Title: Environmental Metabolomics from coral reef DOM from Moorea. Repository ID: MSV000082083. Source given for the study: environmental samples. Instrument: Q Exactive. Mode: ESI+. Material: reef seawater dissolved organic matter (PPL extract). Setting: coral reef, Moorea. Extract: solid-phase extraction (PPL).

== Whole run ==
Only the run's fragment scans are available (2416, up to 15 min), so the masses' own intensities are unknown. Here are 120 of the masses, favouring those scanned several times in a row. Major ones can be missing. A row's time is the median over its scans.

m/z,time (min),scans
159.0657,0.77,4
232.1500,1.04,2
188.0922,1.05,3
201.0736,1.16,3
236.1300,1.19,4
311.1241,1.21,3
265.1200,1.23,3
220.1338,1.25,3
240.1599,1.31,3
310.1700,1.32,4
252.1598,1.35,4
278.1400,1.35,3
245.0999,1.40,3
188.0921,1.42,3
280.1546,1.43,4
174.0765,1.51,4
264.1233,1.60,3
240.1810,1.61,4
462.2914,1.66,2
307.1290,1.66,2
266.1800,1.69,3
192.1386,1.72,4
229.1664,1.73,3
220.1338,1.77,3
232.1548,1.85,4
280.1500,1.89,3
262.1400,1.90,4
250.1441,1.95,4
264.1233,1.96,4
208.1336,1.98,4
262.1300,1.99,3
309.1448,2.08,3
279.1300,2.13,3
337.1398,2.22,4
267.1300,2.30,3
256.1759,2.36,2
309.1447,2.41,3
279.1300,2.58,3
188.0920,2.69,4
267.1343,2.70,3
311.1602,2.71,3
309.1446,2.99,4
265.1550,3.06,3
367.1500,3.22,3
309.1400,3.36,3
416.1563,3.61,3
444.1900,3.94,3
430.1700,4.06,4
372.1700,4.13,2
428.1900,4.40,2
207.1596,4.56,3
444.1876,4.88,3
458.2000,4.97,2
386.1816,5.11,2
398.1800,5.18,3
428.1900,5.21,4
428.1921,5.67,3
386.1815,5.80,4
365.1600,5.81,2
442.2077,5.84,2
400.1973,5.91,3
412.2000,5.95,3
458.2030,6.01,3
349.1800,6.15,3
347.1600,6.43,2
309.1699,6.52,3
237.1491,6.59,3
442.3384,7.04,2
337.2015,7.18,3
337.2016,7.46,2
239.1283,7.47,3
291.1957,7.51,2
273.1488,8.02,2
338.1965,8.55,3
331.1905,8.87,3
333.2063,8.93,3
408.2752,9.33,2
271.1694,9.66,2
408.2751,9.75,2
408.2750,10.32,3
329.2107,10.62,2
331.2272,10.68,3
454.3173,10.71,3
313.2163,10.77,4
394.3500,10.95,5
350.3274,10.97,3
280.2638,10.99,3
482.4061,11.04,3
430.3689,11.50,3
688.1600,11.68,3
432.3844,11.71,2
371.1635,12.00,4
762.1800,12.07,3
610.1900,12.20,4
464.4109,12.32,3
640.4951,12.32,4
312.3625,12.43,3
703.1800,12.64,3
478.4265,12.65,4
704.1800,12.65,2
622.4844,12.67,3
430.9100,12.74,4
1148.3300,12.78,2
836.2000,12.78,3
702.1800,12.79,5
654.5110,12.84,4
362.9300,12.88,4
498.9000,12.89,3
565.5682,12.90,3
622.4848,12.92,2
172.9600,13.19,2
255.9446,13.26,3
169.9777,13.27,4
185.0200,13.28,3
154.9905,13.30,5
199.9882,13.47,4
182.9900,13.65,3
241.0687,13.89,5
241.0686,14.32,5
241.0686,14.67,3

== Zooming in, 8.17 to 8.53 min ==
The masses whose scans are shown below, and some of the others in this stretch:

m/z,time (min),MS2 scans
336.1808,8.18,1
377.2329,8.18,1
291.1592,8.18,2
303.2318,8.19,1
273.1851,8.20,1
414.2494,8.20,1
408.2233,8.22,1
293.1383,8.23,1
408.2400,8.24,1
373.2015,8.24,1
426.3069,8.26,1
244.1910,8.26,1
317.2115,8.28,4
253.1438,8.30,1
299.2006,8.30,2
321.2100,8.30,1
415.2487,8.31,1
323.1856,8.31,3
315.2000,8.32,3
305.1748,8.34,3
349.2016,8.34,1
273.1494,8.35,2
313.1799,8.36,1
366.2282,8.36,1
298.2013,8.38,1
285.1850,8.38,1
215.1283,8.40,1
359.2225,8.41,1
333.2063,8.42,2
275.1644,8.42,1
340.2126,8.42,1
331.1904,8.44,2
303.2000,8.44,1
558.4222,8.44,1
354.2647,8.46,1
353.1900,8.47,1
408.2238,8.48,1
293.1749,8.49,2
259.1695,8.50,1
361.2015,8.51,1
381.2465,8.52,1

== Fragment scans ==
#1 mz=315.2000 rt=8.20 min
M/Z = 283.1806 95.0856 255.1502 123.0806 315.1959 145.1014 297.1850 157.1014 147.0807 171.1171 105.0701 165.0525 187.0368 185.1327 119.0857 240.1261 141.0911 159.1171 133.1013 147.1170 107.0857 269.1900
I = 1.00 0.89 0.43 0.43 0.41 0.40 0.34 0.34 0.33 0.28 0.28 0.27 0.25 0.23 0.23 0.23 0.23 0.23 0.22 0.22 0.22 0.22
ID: Small ions: 141.0911 C8H13O2+, 123.0806 C8H11O+, 107.0857 C8H11+, 105.0701 C8H9+, 95.0856 C7H11+.

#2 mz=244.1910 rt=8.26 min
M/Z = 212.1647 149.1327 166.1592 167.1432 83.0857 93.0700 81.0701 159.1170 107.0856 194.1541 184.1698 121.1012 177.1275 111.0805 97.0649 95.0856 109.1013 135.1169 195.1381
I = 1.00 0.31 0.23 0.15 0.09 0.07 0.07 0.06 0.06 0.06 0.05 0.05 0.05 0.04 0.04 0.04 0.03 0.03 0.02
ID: Ion C13H26NO3+, likely [M+H]+ of C13H25NO3; structure open.
Peaks: 81.0701: C6H9+; 83.0857: C6H11+; 93.0700: C7H9+; 97.0649: C6H9O+; 107.0856: C8H11+; 111.0805: C7H11O+; 121.1012: C9H13+; 149.1327: C11H17+; 159.1170: C12H15+; 166.1592: C11H20N+ (loss of C2H6O3); 167.1432: C11H19O+ (loss of C2H7NO2); 177.1275: C12H17O+; 184.1698: C11H22NO+ (loss of C2H4O2); 194.1541: C12H20NO+; 212.1647: C12H22NO2+ (loss of CH4O)

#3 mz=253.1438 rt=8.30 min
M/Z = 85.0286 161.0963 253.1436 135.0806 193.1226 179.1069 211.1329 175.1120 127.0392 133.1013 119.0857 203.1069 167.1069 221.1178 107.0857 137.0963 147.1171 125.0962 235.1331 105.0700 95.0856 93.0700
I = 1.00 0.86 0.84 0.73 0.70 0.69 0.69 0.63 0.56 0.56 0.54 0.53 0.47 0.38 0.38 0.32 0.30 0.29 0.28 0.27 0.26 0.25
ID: Formula only (level 4): C14H20O4, [M+H]+.
Peaks: 85.0286: C4H5O2+; 93.0700: C7H9+; 95.0856: C7H11+; 105.0700: C8H9+; 107.0857: C8H11+; 119.0857: C9H11+; 125.0962: C8H13O+; 127.0392: C6H7O3+; 133.1013: C10H13+; 135.0806: C9H11O+; 137.0963: C9H13O+; 147.1171: C11H15+; 161.0963: C11H13O+ (loss of C3H8O3); 167.1069: C10H15O2+ (loss of C4H6O2); 175.1120: C12H15O+ (loss of C2H6O3); 179.1069: C11H15O2+ (loss of C3H6O2); 193.1226: C12H17O2+ (loss of C2H4O2); 203.1069: C13H15O2+; 211.1329: C12H19O3+ (loss of C2H2O); 221.1178: C13H17O3+ (loss of CH4O); 235.1331: C14H19O3+ (loss of H2O); 253.1436: precursor

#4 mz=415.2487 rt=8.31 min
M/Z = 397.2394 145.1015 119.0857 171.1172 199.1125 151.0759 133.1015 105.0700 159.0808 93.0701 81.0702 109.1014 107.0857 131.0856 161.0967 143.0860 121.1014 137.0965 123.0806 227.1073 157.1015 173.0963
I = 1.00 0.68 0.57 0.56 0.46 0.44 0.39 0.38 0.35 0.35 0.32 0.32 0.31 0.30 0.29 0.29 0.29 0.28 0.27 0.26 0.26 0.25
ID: Ion C25H35O5+, likely [M+H]+ of C25H34O5; structure open.
Peaks: 81.0702: C6H9+; 93.0701: C7H9+; 105.0700: C8H9+; 107.0857: C8H11+; 109.1014: C8H13+; 119.0857: C9H11+; 121.1014: C9H13+; 123.0806: C8H11O+; 131.0856: C10H11+; 133.1015: C10H13+; 137.0965: C9H13O+; 143.0860: C11H11+; 145.1015: C11H13+; 151.0759: C9H11O2+; 157.1015: C12H13+; 159.0808: C11H11O+; 161.0967: C11H13O+; 171.1172: C13H15+; 173.0963: C12H13O+; 199.1125: C14H15O+; 227.1073: C15H15O2+; 397.2394: C25H33O4+ (loss of H2O)

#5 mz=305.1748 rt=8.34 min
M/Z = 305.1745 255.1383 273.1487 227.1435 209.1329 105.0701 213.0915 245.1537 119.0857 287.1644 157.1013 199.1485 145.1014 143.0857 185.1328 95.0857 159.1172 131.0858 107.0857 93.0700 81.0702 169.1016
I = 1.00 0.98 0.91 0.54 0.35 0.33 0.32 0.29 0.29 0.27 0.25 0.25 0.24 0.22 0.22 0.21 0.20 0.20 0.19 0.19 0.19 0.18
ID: Ion formula C18H25O4+; adduct and structure open.
Peaks: 81.0702: C6H9+; 93.0700: C7H9+; 95.0857: C7H11+; 105.0701: C8H9+; 107.0857: C8H11+; 119.0857: C9H11+; 131.0858: C10H11+; 143.0857: C11H11+; 145.1014: C11H13+; 157.1013: C12H13+; 159.1172: C12H15+; 169.1016: C13H13+; 185.1328: C14H17+; 199.1485: C15H19+; 209.1329: C16H17+; 227.1435: C16H19O+ (loss of C2H6O3); 245.1537: C16H21O2+ (loss of C2H4O2); 255.1383: C17H19O2+; 273.1487: C17H21O3+ (loss of CH4O); 287.1644: C18H23O3+ (loss of H2O); 305.1745: precursor

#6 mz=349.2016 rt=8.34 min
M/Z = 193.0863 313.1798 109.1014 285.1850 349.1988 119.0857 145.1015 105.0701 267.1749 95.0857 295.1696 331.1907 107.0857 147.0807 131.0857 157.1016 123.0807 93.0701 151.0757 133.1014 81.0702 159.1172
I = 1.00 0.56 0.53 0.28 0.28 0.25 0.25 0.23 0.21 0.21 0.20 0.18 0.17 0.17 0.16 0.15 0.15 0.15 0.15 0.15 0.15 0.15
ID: Ion formula C20H29O5+; adduct and structure open.
Peaks: 81.0702: C6H9+; 93.0701: C7H9+; 95.0857: C7H11+; 105.0701: C8H9+; 107.0857: C8H11+; 109.1014: C8H13+; 119.0857: C9H11+; 123.0807: C8H11O+; 131.0857: C10H11+; 133.1014: C10H13+; 145.1015: C11H13+; 147.0807: C10H11O+; 151.0757: C9H11O2+; 157.1016: C12H13+; 159.1172: C12H15+; 193.0863: C11H13O3+; 267.1749: C19H23O+; 285.1850: C19H25O2+ (loss of CH2O2 + H2O); 295.1696: C20H23O2+ (loss of 3 H2O); 313.1798: C20H25O3+ (loss of 2 H2O); 331.1907: C20H27O4+ (loss of H2O); 349.1988: precursor

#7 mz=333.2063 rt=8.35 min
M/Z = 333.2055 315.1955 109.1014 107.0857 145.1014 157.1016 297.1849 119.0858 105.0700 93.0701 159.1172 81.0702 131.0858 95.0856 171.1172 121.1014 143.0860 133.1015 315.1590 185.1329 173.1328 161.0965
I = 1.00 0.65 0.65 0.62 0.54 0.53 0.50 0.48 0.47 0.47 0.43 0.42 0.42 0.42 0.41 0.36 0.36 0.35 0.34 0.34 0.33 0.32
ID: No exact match. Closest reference: 7-hydroxy-10-(hydroxymethyl)-4,8,11,15-tetramethylbicyclo[11.2.0]pentadeca-4,8,14-trien-6-one, CC1=CC(=O)C(O)C(C)=CC(CO)C(C)CC2C=C(C)C2CC1 ([M+H-H2O]+ 301.2162), shifted by +31.9898 (+O2). That gives C20H29O4+. The scaffold is a hypothesis.
Peaks: 81.0702: C6H9+; 93.0701: C7H9+; 95.0856: C7H11+; 105.0700: C8H9+; 107.0857: C8H11+; 109.1014: C8H13+; 119.0858: C9H11+; 121.1014: C9H13+; 131.0858: C10H11+; 133.1015: C10H13+; 143.0860: C11H11+; 145.1014: C11H13+; 157.1016: C12H13+; 159.1172: C12H15+; 161.0965: C11H13O+; 171.1172: C13H15+; 173.1328: C13H17+; 185.1329: C14H17+; 297.1849: C20H25O2+ (loss of 2 H2O); 315.1955: C20H27O3+ (loss of H2O); 333.2055: precursor

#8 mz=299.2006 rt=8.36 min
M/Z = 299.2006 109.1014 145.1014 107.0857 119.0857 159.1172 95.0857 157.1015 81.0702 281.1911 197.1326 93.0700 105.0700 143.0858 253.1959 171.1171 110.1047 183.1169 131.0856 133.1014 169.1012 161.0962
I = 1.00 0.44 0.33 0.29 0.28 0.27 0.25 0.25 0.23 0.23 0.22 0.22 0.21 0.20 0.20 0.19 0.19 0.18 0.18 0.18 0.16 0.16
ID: Ion formula C20H27O2+; adduct and structure open.
Peaks: 81.0702: C6H9+; 93.0700: C7H9+; 95.0857: C7H11+; 105.0700: C8H9+; 107.0857: C8H11+; 109.1014: C8H13+; 119.0857: C9H11+; 131.0856: C10H11+; 133.1014: C10H13+; 143.0858: C11H11+; 145.1014: C11H13+; 157.1015: C12H13+; 159.1172: C12H15+; 161.0962: C11H13O+; 169.1012: C13H13+; 171.1171: C13H15+; 183.1169: C14H15+; 197.1326: C15H17+; 253.1959: C19H25+ (loss of CH2O2); 281.1911: C20H25O+ (loss of H2O); 299.2006: precursor

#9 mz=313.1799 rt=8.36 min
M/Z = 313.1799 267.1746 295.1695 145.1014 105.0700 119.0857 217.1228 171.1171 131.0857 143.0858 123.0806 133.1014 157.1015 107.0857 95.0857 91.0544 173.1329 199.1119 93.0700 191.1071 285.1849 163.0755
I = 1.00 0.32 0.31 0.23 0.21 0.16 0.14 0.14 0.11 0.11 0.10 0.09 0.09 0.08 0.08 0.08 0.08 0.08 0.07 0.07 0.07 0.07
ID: Ion formula C20H25O3+; adduct and structure open.
Peaks: 91.0544: C7H7+; 93.0700: C7H9+; 95.0857: C7H11+; 105.0700: C8H9+; 107.0857: C8H11+; 119.0857: C9H11+; 123.0806: C8H11O+; 131.0857: C10H11+; 133.1014: C10H13+; 143.0858: C11H11+; 145.1014: C11H13+; 157.1015: C12H13+; 163.0755: C10H11O2+; 171.1171: C13H15+; 173.1329: C13H17+; 191.1071: C12H15O2+; 199.1119: C14H15O+; 217.1228: C14H17O2+ (loss of C6H8O); 267.1746: C19H23O+ (loss of CH2O2); 285.1849: C19H25O2+ (loss of CO); 295.1695: C20H23O2+ (loss of H2O); 313.1799: precursor

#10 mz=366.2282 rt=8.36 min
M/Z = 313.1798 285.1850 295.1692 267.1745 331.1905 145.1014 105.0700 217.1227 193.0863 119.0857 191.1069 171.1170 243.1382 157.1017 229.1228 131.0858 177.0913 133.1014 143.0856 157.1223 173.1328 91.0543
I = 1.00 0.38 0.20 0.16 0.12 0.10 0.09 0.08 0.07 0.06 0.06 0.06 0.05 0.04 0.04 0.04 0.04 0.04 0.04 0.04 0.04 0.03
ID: Ion C20H32NO5+, likely [M+NH4]+ of C20H28O5; structure open.
Peaks: 105.0700: C8H9+; 119.0857: C9H11+; 145.1014: C11H13+; 171.1170: C13H15+; 191.1069: C12H15O2+; 193.0863: C11H13O3+; 217.1227: C14H17O2+; 267.1745: C19H23O+; 285.1850: C19H25O2+; 295.1692: C20H23O2+; 313.1798: C20H25O3+ (loss of 2 H2O + NH3); 331.1905: C20H27O4+ (loss of H2O + NH3)

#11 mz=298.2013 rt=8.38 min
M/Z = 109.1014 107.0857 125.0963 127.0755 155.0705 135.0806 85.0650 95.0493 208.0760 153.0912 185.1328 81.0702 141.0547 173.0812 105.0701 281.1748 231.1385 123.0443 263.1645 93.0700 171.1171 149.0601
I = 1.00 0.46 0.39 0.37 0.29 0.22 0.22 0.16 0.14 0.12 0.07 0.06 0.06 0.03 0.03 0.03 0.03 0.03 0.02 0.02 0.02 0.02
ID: Ion formula C16H28NO4+; adduct and structure open.
Peaks: 81.0702: C6H9+; 85.0650: C5H9O+; 95.0493: C6H7O+; 107.0857: C8H11+; 109.1014: C8H13+; 125.0963: C8H13O+; 127.0755: C7H11O2+; 135.0806: C9H11O+; 141.0547: C7H9O3+; 153.0912: C9H13O2+; 155.0705: C8H11O3+; 185.1328: C14H17+

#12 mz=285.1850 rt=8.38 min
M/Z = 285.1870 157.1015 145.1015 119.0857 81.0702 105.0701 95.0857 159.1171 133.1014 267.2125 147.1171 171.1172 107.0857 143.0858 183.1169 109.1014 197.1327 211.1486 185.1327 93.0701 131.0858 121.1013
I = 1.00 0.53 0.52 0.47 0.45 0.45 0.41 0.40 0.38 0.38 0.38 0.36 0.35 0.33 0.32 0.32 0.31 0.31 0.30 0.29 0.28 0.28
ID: Best ion formula, uncertain: C19H25O2+.
Peaks: 81.0702: C6H9+; 93.0701: C7H9+; 95.0857: C7H11+; 105.0701: C8H9+; 107.0857: C8H11+; 109.1014: C8H13+; 119.0857: C9H11+; 121.1013: C9H13+; 131.0858: C10H11+; 133.1014: C10H13+; 143.0858: C11H11+; 145.1015: C11H13+; 147.1171: C11H15+; 157.1015: C12H13+; 159.1171: C12H15+; 171.1172: C13H15+; 183.1169: C14H15+; 185.1327: C14H17+; 197.1327: C15H17+ (loss of C4H8O2); 211.1486: C16H19+ (loss of C3H6O2); 285.1870: precursor

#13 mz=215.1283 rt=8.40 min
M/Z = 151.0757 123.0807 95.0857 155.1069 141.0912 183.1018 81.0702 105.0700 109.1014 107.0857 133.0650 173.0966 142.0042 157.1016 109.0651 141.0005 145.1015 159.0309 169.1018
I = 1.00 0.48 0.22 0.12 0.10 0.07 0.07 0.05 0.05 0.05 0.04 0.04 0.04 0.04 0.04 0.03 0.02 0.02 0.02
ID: Ion C11H19O4+, likely [M+H]+ of C11H18O4; structure open.
Structure candidates for C11H18O4 [M+H]+, most likely first: COC(=O)CCC=CCCCC(=O)OC (in silico): 0.11; dimethyl 2-(4-methylpent-4-enyl)propanedioate, C=C(C)CCCC(C(=O)OC)C(=O)OC: 0.09; dimethyl (Z)-3-methyloct-2-enedioate, COC(=O)C=C(C)CCCCC(=O)OC: 0.04; something else: 0.76
Peaks: 81.0702: C6H9+; 95.0857: C7H11+; 105.0700: C8H9+; 107.0857: C8H11+; 109.1014: C8H13+; 123.0807: C8H11O+ (loss of C3H8O3); 133.0650: C9H9O+; 141.0912: C8H13O2+ (loss of C3H6O2); 151.0757: C9H11O2+; 155.1069: C9H15O2+ (loss of C2H4O2); 183.1018: C10H15O3+ (loss of CH4O)

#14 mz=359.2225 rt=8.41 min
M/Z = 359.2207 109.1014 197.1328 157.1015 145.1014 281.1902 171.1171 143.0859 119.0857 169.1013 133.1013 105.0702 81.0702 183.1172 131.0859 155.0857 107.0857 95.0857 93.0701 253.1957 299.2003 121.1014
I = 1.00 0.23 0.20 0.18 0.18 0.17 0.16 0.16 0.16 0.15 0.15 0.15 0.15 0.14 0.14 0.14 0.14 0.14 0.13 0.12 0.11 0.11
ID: Ion formula C22H31O4+; adduct and structure open.
Peaks: 81.0702: C6H9+; 93.0701: C7H9+; 95.0857: C7H11+; 105.0702: C8H9+; 107.0857: C8H11+; 109.1014: C8H13+; 119.0857: C9H11+; 121.1014: C9H13+; 131.0859: C10H11+; 133.1013: C10H13+; 143.0859: C11H11+; 145.1014: C11H13+; 155.0857: C12H11+; 157.1015: C12H13+; 169.1013: C13H13+; 171.1171: C13H15+; 183.1172: C14H15+; 197.1328: C15H17+; 253.1957: C19H25+; 281.1902: C20H25O+ (loss of C2H6O3); 299.2003: C20H27O2+ (loss of C2H4O2); 359.2207: precursor

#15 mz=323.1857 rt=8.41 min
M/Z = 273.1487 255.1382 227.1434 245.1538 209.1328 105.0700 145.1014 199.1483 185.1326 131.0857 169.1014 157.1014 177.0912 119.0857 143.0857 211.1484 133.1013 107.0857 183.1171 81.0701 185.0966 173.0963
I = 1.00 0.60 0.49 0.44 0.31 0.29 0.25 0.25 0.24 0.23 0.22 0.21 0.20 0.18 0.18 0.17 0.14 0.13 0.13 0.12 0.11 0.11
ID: Ion C18H27O5+, likely [M+H]+ of C18H26O5; structure open.
Peaks: 81.0701: C6H9+; 105.0700: C8H9+; 107.0857: C8H11+; 119.0857: C9H11+; 131.0857: C10H11+; 133.1013: C10H13+; 143.0857: C11H11+; 145.1014: C11H13+; 157.1014: C12H13+; 169.1014: C13H13+; 173.0963: C12H13O+; 177.0912: C11H13O2+; 185.1326: C14H17+; 199.1483: C15H19+; 209.1328: C16H17+; 211.1484: C16H19+; 227.1434: C16H19O+; 245.1538: C16H21O2+ (loss of C2H6O3); 255.1382: C17H19O2+; 273.1487: C17H21O3+

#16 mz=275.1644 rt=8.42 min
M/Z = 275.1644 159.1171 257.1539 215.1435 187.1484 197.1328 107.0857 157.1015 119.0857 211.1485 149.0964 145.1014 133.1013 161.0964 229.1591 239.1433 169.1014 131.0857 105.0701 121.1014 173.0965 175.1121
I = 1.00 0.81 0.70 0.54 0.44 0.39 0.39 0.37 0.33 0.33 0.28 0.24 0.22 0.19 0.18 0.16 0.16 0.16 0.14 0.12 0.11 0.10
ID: Ion formula C17H23O3+; adduct and structure open.
Peaks: 105.0701: C8H9+; 107.0857: C8H11+; 119.0857: C9H11+; 121.1014: C9H13+; 131.0857: C10H11+; 133.1013: C10H13+; 145.1014: C11H13+; 149.0964: C10H13O+; 157.1015: C12H13+; 159.1171: C12H15+; 161.0964: C11H13O+; 169.1014: C13H13+; 173.0965: C12H13O+; 175.1121: C12H15O+; 187.1484: C14H19+ (loss of C3H4O3); 197.1328: C15H17+ (loss of C2H6O3); 211.1485: C16H19+ (loss of CH2O2 + H2O); 215.1435: C15H19O+ (loss of C2H4O2); 229.1591: C16H21O+ (loss of CH2O2); 239.1433: C17H19O+ (loss of 2 H2O); 257.1539: C17H21O2+ (loss of H2O); 275.1644: precursor

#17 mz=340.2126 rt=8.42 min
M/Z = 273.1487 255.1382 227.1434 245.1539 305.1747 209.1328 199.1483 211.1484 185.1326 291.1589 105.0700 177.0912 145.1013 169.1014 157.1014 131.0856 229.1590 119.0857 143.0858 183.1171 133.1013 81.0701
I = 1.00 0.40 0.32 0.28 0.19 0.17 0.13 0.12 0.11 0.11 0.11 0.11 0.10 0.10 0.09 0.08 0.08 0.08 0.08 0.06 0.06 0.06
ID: Ion formula C18H30NO5+; adduct and structure open.
Peaks: 81.0701: C6H9+; 105.0700: C8H9+; 119.0857: C9H11+; 131.0856: C10H11+; 133.1013: C10H13+; 143.0858: C11H11+; 145.1013: C11H13+; 157.1014: C12H13+; 169.1014: C13H13+; 177.0912: C11H13O2+; 183.1171: C14H15+; 185.1326: C14H17+; 199.1483: C15H19+; 209.1328: C16H17+; 211.1484: C16H19+; 227.1434: C16H19O+; 229.1590: C16H21O+; 245.1539: C16H21O2+; 255.1382: C17H19O2+; 273.1487: C17H21O3+; 291.1589: C17H23O4+; 305.1747: C18H25O4+ (loss of H2O + NH3)

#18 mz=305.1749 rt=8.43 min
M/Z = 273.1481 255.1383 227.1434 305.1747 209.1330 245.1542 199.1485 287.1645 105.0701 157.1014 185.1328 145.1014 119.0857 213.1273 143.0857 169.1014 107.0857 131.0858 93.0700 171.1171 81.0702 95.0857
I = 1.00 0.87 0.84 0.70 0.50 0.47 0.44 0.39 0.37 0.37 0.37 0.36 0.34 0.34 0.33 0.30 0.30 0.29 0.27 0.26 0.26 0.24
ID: Ion formula C18H25O4+; adduct and structure open.
Peaks: 81.0702: C6H9+; 93.0700: C7H9+; 95.0857: C7H11+; 105.0701: C8H9+; 107.0857: C8H11+; 119.0857: C9H11+; 131.0858: C10H11+; 143.0857: C11H11+; 145.1014: C11H13+; 157.1014: C12H13+; 169.1014: C13H13+; 171.1171: C13H15+; 185.1328: C14H17+; 199.1485: C15H19+; 209.1330: C16H17+; 213.1273: C15H17O+ (loss of C3H8O3); 227.1434: C16H19O+ (loss of C2H6O3); 245.1542: C16H21O2+ (loss of C2H4O2); 255.1383: C17H19O2+; 273.1481: C17H21O3+ (loss of CH4O); 287.1645: C18H23O3+ (loss of H2O); 305.1747: precursor

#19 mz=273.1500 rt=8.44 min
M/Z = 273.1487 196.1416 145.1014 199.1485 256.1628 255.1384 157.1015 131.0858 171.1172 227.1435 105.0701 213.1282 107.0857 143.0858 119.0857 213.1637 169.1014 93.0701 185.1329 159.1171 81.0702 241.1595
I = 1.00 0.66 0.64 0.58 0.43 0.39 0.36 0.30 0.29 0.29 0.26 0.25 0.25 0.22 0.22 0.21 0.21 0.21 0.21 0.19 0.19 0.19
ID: Ion formula C17H21O3+; adduct and structure open.
Peaks: 81.0702: C6H9+; 93.0701: C7H9+; 105.0701: C8H9+; 107.0857: C8H11+; 119.0857: C9H11+; 131.0858: C10H11+; 143.0858: C11H11+; 145.1014: C11H13+; 157.1015: C12H13+; 159.1171: C12H15+; 169.1014: C13H13+; 171.1172: C13H15+; 185.1329: C14H17+ (loss of C3H4O3); 199.1485: C15H19+ (loss of C2H2O3); 213.1282: C15H17O+ (loss of C2H4O2); 227.1435: C16H19O+ (loss of CH2O2); 255.1384: C17H19O2+ (loss of H2O); 273.1487: precursor

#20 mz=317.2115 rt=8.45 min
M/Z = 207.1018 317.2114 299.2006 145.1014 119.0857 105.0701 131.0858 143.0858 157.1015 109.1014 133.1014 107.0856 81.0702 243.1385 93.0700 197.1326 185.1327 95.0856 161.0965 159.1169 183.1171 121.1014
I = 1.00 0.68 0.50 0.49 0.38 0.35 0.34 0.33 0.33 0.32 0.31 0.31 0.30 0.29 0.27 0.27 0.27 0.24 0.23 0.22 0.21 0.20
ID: Ion formula C20H29O3+; adduct and structure open.
Peaks: 81.0702: C6H9+; 93.0700: C7H9+; 95.0856: C7H11+; 105.0701: C8H9+; 107.0856: C8H11+; 109.1014: C8H13+; 119.0857: C9H11+; 121.1014: C9H13+; 131.0858: C10H11+; 133.1014: C10H13+; 143.0858: C11H11+; 145.1014: C11H13+; 157.1015: C12H13+; 159.1169: C12H15+; 161.0965: C11H13O+; 183.1171: C14H15+; 185.1327: C14H17+; 197.1326: C15H17+; 207.1018: C12H15O3+; 243.1385: C16H19O2+ (loss of C4H10O); 299.2006: C20H27O2+ (loss of H2O); 317.2114: precursor

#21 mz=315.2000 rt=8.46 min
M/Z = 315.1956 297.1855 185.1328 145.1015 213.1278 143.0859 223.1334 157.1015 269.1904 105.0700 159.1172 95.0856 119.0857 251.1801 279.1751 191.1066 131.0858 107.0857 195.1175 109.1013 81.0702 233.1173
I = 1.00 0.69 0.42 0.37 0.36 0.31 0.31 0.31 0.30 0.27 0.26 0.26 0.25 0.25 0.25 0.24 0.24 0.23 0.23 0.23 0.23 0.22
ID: Small ions: 109.1013 C8H13+, 107.0857 C8H11+, 105.0700 C8H9+, 95.0856 C7H11+, 81.0702 C6H9+.

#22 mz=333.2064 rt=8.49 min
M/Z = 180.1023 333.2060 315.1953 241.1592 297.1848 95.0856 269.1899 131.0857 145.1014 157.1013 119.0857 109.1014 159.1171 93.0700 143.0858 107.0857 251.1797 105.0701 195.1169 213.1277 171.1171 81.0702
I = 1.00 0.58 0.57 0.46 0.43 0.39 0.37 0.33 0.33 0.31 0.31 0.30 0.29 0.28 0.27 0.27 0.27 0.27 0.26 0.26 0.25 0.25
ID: Ion formula C20H29O4+; adduct and structure open.
Peaks: 81.0702: C6H9+; 93.0700: C7H9+; 95.0856: C7H11+; 105.0701: C8H9+; 107.0857: C8H11+; 109.1014: C8H13+; 119.0857: C9H11+; 131.0857: C10H11+; 143.0858: C11H11+; 145.1014: C11H13+; 157.1013: C12H13+; 159.1171: C12H15+; 171.1171: C13H15+; 213.1277: C15H17O+; 241.1592: C17H21O+ (loss of C3H8O3); 251.1797: C19H23+; 269.1899: C19H25O+ (loss of CH2O2 + H2O); 297.1848: C20H25O2+ (loss of 2 H2O); 315.1953: C20H27O3+ (loss of H2O); 333.2060: precursor

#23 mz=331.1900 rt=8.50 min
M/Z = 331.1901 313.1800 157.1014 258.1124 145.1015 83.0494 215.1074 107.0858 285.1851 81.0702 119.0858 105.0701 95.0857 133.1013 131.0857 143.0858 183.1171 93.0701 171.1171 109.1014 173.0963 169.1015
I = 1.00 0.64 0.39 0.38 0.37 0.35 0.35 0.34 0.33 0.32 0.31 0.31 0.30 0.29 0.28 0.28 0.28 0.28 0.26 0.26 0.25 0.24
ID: Appears at about the same time as scan 10, and the two masses fit one molecule, C20H28O5, as [M+NH4]+ there and [M+H-H2O]+ here. The ion is then C20H27O4+.
Peaks: 81.0702: C6H9+; 83.0494: C5H7O+; 93.0701: C7H9+; 95.0857: C7H11+; 105.0701: C8H9+; 107.0858: C8H11+; 109.1014: C8H13+; 119.0858: C9H11+; 131.0857: C10H11+; 133.1013: C10H13+; 143.0858: C11H11+; 145.1015: C11H13+; 157.1014: C12H13+; 169.1015: C13H13+; 171.1171: C13H15+; 173.0963: C12H13O+; 183.1171: C14H15+; 215.1074: C14H15O2+; 285.1851: C19H25O2+ (loss of CH2O2); 313.1800: C20H25O3+ (loss of H2O); 331.1901: precursor

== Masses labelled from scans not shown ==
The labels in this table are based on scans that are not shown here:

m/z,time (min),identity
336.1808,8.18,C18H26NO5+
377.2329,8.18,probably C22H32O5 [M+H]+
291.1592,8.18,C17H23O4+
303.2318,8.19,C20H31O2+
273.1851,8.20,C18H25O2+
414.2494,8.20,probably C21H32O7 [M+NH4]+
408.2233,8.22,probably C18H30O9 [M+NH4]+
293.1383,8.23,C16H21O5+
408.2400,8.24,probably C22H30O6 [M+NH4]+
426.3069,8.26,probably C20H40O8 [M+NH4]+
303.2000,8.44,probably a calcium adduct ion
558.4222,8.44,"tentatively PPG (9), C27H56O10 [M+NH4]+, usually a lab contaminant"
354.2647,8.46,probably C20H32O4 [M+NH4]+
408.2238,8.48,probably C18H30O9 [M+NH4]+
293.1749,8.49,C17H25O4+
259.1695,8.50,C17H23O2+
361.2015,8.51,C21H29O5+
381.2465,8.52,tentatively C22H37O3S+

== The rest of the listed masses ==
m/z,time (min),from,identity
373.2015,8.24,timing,probably [M+H-H2O]+ of the molecule that gives 408.2400 (C22H30O6)
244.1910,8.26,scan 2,probably C13H25NO3 [M+H]+
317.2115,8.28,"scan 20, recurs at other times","C20H29O3+ (perhaps background, or a peak's tail)"
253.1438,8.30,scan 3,probably C14H20O4 [M+H]+
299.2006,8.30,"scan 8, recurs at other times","C20H27O2+ (perhaps background, or a peak's tail)"
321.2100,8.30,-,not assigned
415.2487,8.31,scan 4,probably C25H34O5 [M+H]+
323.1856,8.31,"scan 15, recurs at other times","probably C18H26O5 [M+H]+ (perhaps background, or a peak's tail)"
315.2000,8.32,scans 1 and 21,not assigned
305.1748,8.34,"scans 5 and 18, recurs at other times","C18H25O4+ (perhaps background, or a peak's tail)"
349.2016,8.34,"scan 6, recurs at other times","C20H29O5+ (perhaps background, or a peak's tail)"
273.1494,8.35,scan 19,C17H21O3+
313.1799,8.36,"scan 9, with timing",probably [M+H-2H2O]+ of the molecule that gives 366.2282 (C20H28O5)
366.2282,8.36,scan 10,probably C20H28O5 [M+NH4]+
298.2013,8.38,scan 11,C16H28NO4+
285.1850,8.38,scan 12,tentatively C19H25O2+
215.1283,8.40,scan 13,probably C11H18O4 [M+H]+
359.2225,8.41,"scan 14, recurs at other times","C22H31O4+ (perhaps background, or a peak's tail)"
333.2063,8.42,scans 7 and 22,C20H29O4+
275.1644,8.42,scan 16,C17H23O3+
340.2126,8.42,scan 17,C18H30NO5+
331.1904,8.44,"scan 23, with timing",probably [M+H-H2O]+ of the molecule that gives 366.2282 (C20H28O5)
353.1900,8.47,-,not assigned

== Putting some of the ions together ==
- At 8.24 min, 2 masses probably come from one molecule, C22H30O6: 408.2400 [M+NH4]+ and 373.2015 [M+H-H2O]+.
- At 8.36 min, 3 masses probably come from one molecule, C20H28O5: 366.2282 [M+NH4]+, 331.1904 [M+H-H2O]+ and 313.1799 [M+H-2H2O]+.